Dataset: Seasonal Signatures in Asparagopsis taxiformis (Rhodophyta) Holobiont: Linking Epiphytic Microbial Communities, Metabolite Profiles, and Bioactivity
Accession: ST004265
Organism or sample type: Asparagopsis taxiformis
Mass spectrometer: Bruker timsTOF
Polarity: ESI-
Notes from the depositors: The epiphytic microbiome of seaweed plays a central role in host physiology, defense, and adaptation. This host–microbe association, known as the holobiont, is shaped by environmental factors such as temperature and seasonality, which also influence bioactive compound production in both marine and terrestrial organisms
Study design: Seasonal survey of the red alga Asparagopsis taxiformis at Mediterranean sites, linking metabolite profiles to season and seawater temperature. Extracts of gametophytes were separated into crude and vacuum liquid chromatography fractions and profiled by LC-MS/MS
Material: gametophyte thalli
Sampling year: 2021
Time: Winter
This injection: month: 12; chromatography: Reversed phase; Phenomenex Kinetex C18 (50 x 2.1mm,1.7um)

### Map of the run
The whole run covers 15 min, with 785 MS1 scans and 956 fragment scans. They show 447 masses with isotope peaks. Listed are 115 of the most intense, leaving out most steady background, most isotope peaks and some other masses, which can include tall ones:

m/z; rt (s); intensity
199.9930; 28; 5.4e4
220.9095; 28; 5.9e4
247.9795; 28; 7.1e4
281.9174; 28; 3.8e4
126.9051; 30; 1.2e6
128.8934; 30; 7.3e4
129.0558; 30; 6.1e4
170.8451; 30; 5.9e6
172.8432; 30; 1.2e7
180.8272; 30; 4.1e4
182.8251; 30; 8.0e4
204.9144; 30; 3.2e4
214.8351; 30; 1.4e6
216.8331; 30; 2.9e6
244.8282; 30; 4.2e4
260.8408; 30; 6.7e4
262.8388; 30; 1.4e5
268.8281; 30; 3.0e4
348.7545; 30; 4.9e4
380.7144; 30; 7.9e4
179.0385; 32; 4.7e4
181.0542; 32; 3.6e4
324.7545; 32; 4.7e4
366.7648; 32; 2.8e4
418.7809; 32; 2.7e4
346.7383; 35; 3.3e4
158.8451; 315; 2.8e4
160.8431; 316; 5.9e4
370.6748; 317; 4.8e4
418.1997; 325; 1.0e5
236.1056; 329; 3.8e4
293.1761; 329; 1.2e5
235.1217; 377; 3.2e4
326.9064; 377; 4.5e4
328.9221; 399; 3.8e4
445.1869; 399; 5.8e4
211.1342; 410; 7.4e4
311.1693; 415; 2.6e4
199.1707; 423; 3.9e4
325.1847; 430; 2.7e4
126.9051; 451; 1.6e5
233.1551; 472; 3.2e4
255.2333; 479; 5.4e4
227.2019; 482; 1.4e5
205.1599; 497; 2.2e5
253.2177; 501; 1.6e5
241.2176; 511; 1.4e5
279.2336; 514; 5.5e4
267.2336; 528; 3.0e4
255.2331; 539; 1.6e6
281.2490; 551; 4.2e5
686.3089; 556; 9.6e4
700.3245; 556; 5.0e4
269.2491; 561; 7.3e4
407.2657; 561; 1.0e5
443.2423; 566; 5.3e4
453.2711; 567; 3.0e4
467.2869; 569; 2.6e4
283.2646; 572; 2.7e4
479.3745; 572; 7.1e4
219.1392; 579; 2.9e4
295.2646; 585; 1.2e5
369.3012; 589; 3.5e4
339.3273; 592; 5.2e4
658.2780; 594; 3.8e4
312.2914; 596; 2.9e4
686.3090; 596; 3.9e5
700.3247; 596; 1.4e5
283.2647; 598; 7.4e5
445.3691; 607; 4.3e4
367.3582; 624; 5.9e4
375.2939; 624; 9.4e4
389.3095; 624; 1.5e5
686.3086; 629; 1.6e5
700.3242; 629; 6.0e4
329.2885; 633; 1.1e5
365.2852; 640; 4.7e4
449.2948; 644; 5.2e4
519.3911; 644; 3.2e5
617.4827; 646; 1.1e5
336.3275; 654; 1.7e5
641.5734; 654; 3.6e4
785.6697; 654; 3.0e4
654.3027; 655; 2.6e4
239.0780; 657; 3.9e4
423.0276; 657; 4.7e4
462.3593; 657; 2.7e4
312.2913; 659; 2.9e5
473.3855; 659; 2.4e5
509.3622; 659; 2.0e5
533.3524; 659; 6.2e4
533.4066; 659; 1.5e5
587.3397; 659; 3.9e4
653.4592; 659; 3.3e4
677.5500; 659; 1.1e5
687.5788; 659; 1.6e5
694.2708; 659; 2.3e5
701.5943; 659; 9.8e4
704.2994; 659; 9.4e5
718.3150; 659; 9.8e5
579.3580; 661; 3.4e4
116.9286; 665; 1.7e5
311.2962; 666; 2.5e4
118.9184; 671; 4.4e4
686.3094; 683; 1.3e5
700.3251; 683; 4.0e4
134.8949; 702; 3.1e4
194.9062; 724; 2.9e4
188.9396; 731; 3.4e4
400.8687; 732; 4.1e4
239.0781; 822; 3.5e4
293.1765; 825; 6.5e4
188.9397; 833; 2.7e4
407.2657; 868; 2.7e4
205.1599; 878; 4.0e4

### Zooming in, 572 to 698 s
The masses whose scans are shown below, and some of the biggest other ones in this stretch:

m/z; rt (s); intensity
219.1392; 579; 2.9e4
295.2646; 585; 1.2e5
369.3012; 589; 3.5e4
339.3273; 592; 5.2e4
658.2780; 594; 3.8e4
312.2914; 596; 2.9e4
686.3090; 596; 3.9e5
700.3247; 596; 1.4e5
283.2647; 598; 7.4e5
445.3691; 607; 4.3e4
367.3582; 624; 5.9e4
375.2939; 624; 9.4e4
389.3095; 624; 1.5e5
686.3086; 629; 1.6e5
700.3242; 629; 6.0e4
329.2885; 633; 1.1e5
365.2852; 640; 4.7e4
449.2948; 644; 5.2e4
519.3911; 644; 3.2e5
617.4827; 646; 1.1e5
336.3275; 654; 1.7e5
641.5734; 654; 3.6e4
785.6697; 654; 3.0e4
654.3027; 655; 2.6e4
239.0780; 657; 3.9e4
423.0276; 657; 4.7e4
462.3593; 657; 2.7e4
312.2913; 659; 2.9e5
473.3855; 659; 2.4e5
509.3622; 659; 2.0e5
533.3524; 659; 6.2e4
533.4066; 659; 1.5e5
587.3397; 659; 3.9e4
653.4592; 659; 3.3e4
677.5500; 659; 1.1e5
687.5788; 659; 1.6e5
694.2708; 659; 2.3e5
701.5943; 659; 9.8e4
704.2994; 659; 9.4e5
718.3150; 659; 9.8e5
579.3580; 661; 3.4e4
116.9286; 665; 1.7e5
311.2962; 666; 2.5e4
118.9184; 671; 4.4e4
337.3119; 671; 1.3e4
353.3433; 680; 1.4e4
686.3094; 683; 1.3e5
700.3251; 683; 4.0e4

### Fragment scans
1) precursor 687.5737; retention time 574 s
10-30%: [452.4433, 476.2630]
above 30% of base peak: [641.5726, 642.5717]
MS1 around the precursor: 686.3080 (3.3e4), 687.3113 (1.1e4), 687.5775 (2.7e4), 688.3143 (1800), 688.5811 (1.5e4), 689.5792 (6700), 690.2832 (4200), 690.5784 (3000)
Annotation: Likely inorganic or metal-containing ion. This scan alone may not settle the call.

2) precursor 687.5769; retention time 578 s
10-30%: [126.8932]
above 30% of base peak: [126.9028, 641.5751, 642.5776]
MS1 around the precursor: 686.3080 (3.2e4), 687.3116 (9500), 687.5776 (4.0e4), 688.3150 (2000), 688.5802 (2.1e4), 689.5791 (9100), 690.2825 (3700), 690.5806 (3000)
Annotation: Best ion formula, uncertain: C40H79O8-. This scan alone may not settle the call.

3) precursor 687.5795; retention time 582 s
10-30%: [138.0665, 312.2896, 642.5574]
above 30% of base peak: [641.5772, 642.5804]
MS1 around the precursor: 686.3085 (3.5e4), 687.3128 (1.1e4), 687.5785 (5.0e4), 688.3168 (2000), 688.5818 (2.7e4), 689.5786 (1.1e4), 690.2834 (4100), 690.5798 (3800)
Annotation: Best ion formula, uncertain: C40H79O8-. This scan alone may not settle the call.

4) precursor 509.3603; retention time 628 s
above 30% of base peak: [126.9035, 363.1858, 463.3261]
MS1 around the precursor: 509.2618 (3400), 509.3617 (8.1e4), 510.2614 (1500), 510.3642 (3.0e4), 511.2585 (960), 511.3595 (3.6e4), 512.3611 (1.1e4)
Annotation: Best ion formula, uncertain: C27H54ClO6-. This ion alone may not settle the call. Some main peaks are unassigned, so the spectrum may be mixed.

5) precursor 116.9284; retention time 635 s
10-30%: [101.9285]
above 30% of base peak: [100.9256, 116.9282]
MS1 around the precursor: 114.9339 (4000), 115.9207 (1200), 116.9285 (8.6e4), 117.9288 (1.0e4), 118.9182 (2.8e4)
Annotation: Likely inorganic or metal-containing ion. This scan alone may not settle the call.

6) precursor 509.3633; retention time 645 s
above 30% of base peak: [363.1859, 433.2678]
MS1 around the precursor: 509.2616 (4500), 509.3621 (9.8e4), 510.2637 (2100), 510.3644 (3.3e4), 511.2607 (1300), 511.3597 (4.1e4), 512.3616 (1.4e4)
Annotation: Best ion formula, uncertain: C33H49O4-. This scan alone may not settle the call. Some main peaks are unassigned, so the spectrum may be mixed.

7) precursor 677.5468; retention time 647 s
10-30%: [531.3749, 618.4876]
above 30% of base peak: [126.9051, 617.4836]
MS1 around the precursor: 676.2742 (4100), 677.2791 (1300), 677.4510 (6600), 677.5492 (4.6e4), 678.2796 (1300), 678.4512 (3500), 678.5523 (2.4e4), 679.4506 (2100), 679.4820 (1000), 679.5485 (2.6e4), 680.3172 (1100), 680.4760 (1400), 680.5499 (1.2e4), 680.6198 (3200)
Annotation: This mass peaks at the same time as that of scan 2, and the two masses fit one molecule, C39H78O6, as [M+HCOO]- there and [M+Cl]- here. Going by this scan only: Likely inorganic or metal-containing ion. This scan alone may not settle the call.

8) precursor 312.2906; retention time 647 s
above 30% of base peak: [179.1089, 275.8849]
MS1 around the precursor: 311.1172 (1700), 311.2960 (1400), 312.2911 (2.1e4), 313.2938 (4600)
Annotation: Composition C19H38NO2-; not identified further. This scan alone may not settle the call. Some main peaks are unassigned, so the spectrum may be mixed.

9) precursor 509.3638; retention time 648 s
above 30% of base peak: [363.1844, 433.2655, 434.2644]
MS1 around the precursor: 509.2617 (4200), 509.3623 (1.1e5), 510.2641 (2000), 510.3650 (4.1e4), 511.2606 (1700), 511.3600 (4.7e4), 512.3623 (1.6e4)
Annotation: Best ion formula, uncertain: C27H54ClO6-. This ion alone may not settle the call. Some main peaks are unassigned, so the spectrum may be mixed.

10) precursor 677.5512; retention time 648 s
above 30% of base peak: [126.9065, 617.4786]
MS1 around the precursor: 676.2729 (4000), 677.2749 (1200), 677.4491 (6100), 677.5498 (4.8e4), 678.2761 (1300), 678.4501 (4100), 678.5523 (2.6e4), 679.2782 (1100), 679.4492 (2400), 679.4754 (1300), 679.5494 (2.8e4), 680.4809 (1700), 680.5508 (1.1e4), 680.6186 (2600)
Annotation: This mass peaks at the same time as that of scan 2, and together they fit one molecule, C39H78O6, as [M+HCOO]- there and [M+Cl]- here. Going by this scan only: Likely inorganic or metal-containing ion. This scan alone may not settle the call.

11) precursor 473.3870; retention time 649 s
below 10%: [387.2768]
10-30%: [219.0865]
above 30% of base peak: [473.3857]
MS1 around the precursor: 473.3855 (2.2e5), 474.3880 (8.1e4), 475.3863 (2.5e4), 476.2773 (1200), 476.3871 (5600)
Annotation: Composition C27H53O6-; not identified further. This scan alone may not settle the call.
Peaks: m/z 219.0865 C9H15O6-; m/z 387.2768 C21H39O6- (loss of C6H14); m/z 473.3857 C27H53O6- (precursor)

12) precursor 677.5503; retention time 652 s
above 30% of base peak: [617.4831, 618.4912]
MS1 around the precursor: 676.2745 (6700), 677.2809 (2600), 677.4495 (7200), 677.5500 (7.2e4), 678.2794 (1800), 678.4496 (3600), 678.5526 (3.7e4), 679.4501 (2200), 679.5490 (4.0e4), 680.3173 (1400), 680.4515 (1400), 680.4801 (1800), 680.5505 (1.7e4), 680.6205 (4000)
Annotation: This mass peaks at the same time as that of scan 2, and together they fit one molecule, C39H78O6, as [M+HCOO]- there and [M+Cl]- here. Without that clue: Likely inorganic or metal-containing ion. This scan alone may not settle the call.

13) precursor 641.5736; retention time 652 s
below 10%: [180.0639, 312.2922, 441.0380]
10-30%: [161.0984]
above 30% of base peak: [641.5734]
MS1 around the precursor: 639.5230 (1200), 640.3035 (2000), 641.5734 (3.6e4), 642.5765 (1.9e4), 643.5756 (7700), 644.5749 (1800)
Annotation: This mass peaks at the same time as that of scan 2, and together they fit one molecule, C39H78O6, as [M+HCOO]- there and [M-H]- here. That would make the ion C39H77O6-.

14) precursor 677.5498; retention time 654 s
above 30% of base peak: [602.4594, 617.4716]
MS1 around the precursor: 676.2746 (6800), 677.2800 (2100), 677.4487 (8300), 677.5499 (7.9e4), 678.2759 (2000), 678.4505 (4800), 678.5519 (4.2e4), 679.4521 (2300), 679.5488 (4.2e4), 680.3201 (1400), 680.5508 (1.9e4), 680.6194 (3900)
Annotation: This mass peaks at the same time as that of scan 2, and the two masses fit one molecule, C39H78O6, as [M+HCOO]- there and [M+Cl]- here. Going by this scan only: Likely inorganic or metal-containing ion. This scan alone may not settle the call.

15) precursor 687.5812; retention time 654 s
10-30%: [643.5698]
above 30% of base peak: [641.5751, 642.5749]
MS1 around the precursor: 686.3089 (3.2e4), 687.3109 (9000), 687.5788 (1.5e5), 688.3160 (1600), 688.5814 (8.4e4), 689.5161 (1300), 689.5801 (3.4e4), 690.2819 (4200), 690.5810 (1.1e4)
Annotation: Likely inorganic or metal-containing ion.

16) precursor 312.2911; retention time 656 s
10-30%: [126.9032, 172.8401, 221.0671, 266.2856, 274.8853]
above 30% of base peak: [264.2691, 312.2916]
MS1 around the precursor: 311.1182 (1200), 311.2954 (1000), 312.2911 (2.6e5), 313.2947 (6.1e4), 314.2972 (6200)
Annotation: Best ion formula, uncertain: C19H38NO2-.

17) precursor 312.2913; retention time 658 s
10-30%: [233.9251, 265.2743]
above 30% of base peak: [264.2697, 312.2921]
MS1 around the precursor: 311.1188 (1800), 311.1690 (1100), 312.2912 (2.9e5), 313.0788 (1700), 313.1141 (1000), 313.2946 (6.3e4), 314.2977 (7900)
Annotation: Composition C19H38NO2-; not identified further.
Peaks: m/z 264.2697 C18H34N- (loss of CH4O2); m/z 312.2921 C19H38NO2- (precursor)

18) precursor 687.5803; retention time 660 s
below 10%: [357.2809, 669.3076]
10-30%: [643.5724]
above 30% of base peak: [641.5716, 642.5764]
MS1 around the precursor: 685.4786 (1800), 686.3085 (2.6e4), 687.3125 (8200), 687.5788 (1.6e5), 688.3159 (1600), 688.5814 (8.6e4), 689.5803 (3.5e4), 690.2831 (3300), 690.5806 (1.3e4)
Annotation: Likely inorganic or metal-containing ion.

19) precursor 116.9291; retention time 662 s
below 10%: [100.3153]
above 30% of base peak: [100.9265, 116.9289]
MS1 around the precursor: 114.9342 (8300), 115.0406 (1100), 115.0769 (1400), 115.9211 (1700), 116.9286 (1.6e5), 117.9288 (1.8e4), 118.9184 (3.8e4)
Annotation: Likely inorganic or metal-containing ion. This scan alone may not settle the call.

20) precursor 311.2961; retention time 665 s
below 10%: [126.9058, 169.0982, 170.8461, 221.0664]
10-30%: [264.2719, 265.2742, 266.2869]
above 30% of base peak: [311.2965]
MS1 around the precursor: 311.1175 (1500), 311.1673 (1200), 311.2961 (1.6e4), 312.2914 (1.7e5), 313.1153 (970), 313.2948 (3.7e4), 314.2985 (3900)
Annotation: Best ion formula, uncertain: C20H39O2-.

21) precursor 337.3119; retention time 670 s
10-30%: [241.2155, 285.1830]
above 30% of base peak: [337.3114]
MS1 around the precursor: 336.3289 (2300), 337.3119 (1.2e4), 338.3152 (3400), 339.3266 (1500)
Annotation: Composition C22H41O2-; not identified further. This scan alone may not settle the call.

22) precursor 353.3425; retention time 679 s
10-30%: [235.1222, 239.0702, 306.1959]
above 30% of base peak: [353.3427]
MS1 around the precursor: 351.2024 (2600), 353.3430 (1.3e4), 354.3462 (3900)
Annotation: Best ion formula, uncertain: C23H45O2-.

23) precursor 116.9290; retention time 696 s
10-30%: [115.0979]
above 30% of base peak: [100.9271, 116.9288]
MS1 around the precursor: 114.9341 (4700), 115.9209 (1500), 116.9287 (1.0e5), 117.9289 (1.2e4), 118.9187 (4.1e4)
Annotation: Likely inorganic or metal-containing ion. This scan alone may not settle the call.

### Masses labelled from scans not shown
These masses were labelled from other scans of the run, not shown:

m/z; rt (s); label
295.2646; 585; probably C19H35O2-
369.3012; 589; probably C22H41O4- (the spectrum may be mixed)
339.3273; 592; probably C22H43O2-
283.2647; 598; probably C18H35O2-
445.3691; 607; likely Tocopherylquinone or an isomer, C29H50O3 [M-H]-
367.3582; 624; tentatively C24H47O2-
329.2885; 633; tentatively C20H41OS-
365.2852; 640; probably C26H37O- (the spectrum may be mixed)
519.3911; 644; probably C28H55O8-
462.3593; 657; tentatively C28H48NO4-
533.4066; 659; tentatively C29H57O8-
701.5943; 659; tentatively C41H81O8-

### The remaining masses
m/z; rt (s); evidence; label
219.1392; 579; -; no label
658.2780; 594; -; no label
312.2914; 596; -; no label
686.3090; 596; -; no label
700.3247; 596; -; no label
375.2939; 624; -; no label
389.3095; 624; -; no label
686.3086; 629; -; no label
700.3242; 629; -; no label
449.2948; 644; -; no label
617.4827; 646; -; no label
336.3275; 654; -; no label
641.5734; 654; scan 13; tentatively C39H77O6-, which with 687.5788 and 677.5500 fits [M-H]- of C39H78O6
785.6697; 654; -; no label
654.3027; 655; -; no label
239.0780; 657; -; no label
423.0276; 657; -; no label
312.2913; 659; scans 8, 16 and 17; probably C19H38NO2- (the spectrum may be mixed)
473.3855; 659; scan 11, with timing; probably [M-H]- of the molecule that gives 533.4066 (tentatively C27H54O6)
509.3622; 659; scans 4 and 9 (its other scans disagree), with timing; probably [M+Cl]- of the molecule that gives 533.4066 (tentatively C27H54O6)
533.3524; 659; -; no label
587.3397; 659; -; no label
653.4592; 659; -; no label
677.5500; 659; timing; probably [M+Cl]- of the molecule that gives 641.5734 (tentatively C39H78O6)
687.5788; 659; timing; probably [M+HCOO]- of the molecule that gives 641.5734 (tentatively C39H78O6)
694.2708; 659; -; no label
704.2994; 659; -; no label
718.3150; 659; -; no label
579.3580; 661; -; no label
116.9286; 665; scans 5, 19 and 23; probably an inorganic or metal-containing ion
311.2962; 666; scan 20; tentatively C20H39O2-
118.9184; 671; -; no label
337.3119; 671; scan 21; probably C22H41O2-
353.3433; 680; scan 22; tentatively C23H45O2-
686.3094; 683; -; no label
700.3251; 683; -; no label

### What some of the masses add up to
- At 654 s, 3 masses probably come from one molecule, C39H78O6: 641.5734 [M-H]-, 687.5788 [M+HCOO]- and 677.5500 [M+Cl]-.
- At 659 s, 3 masses probably come from one molecule, C27H54O6: 533.4066 [M+CH3COO]-, 473.3855 [M-H]- and 509.3622 [M+Cl]-.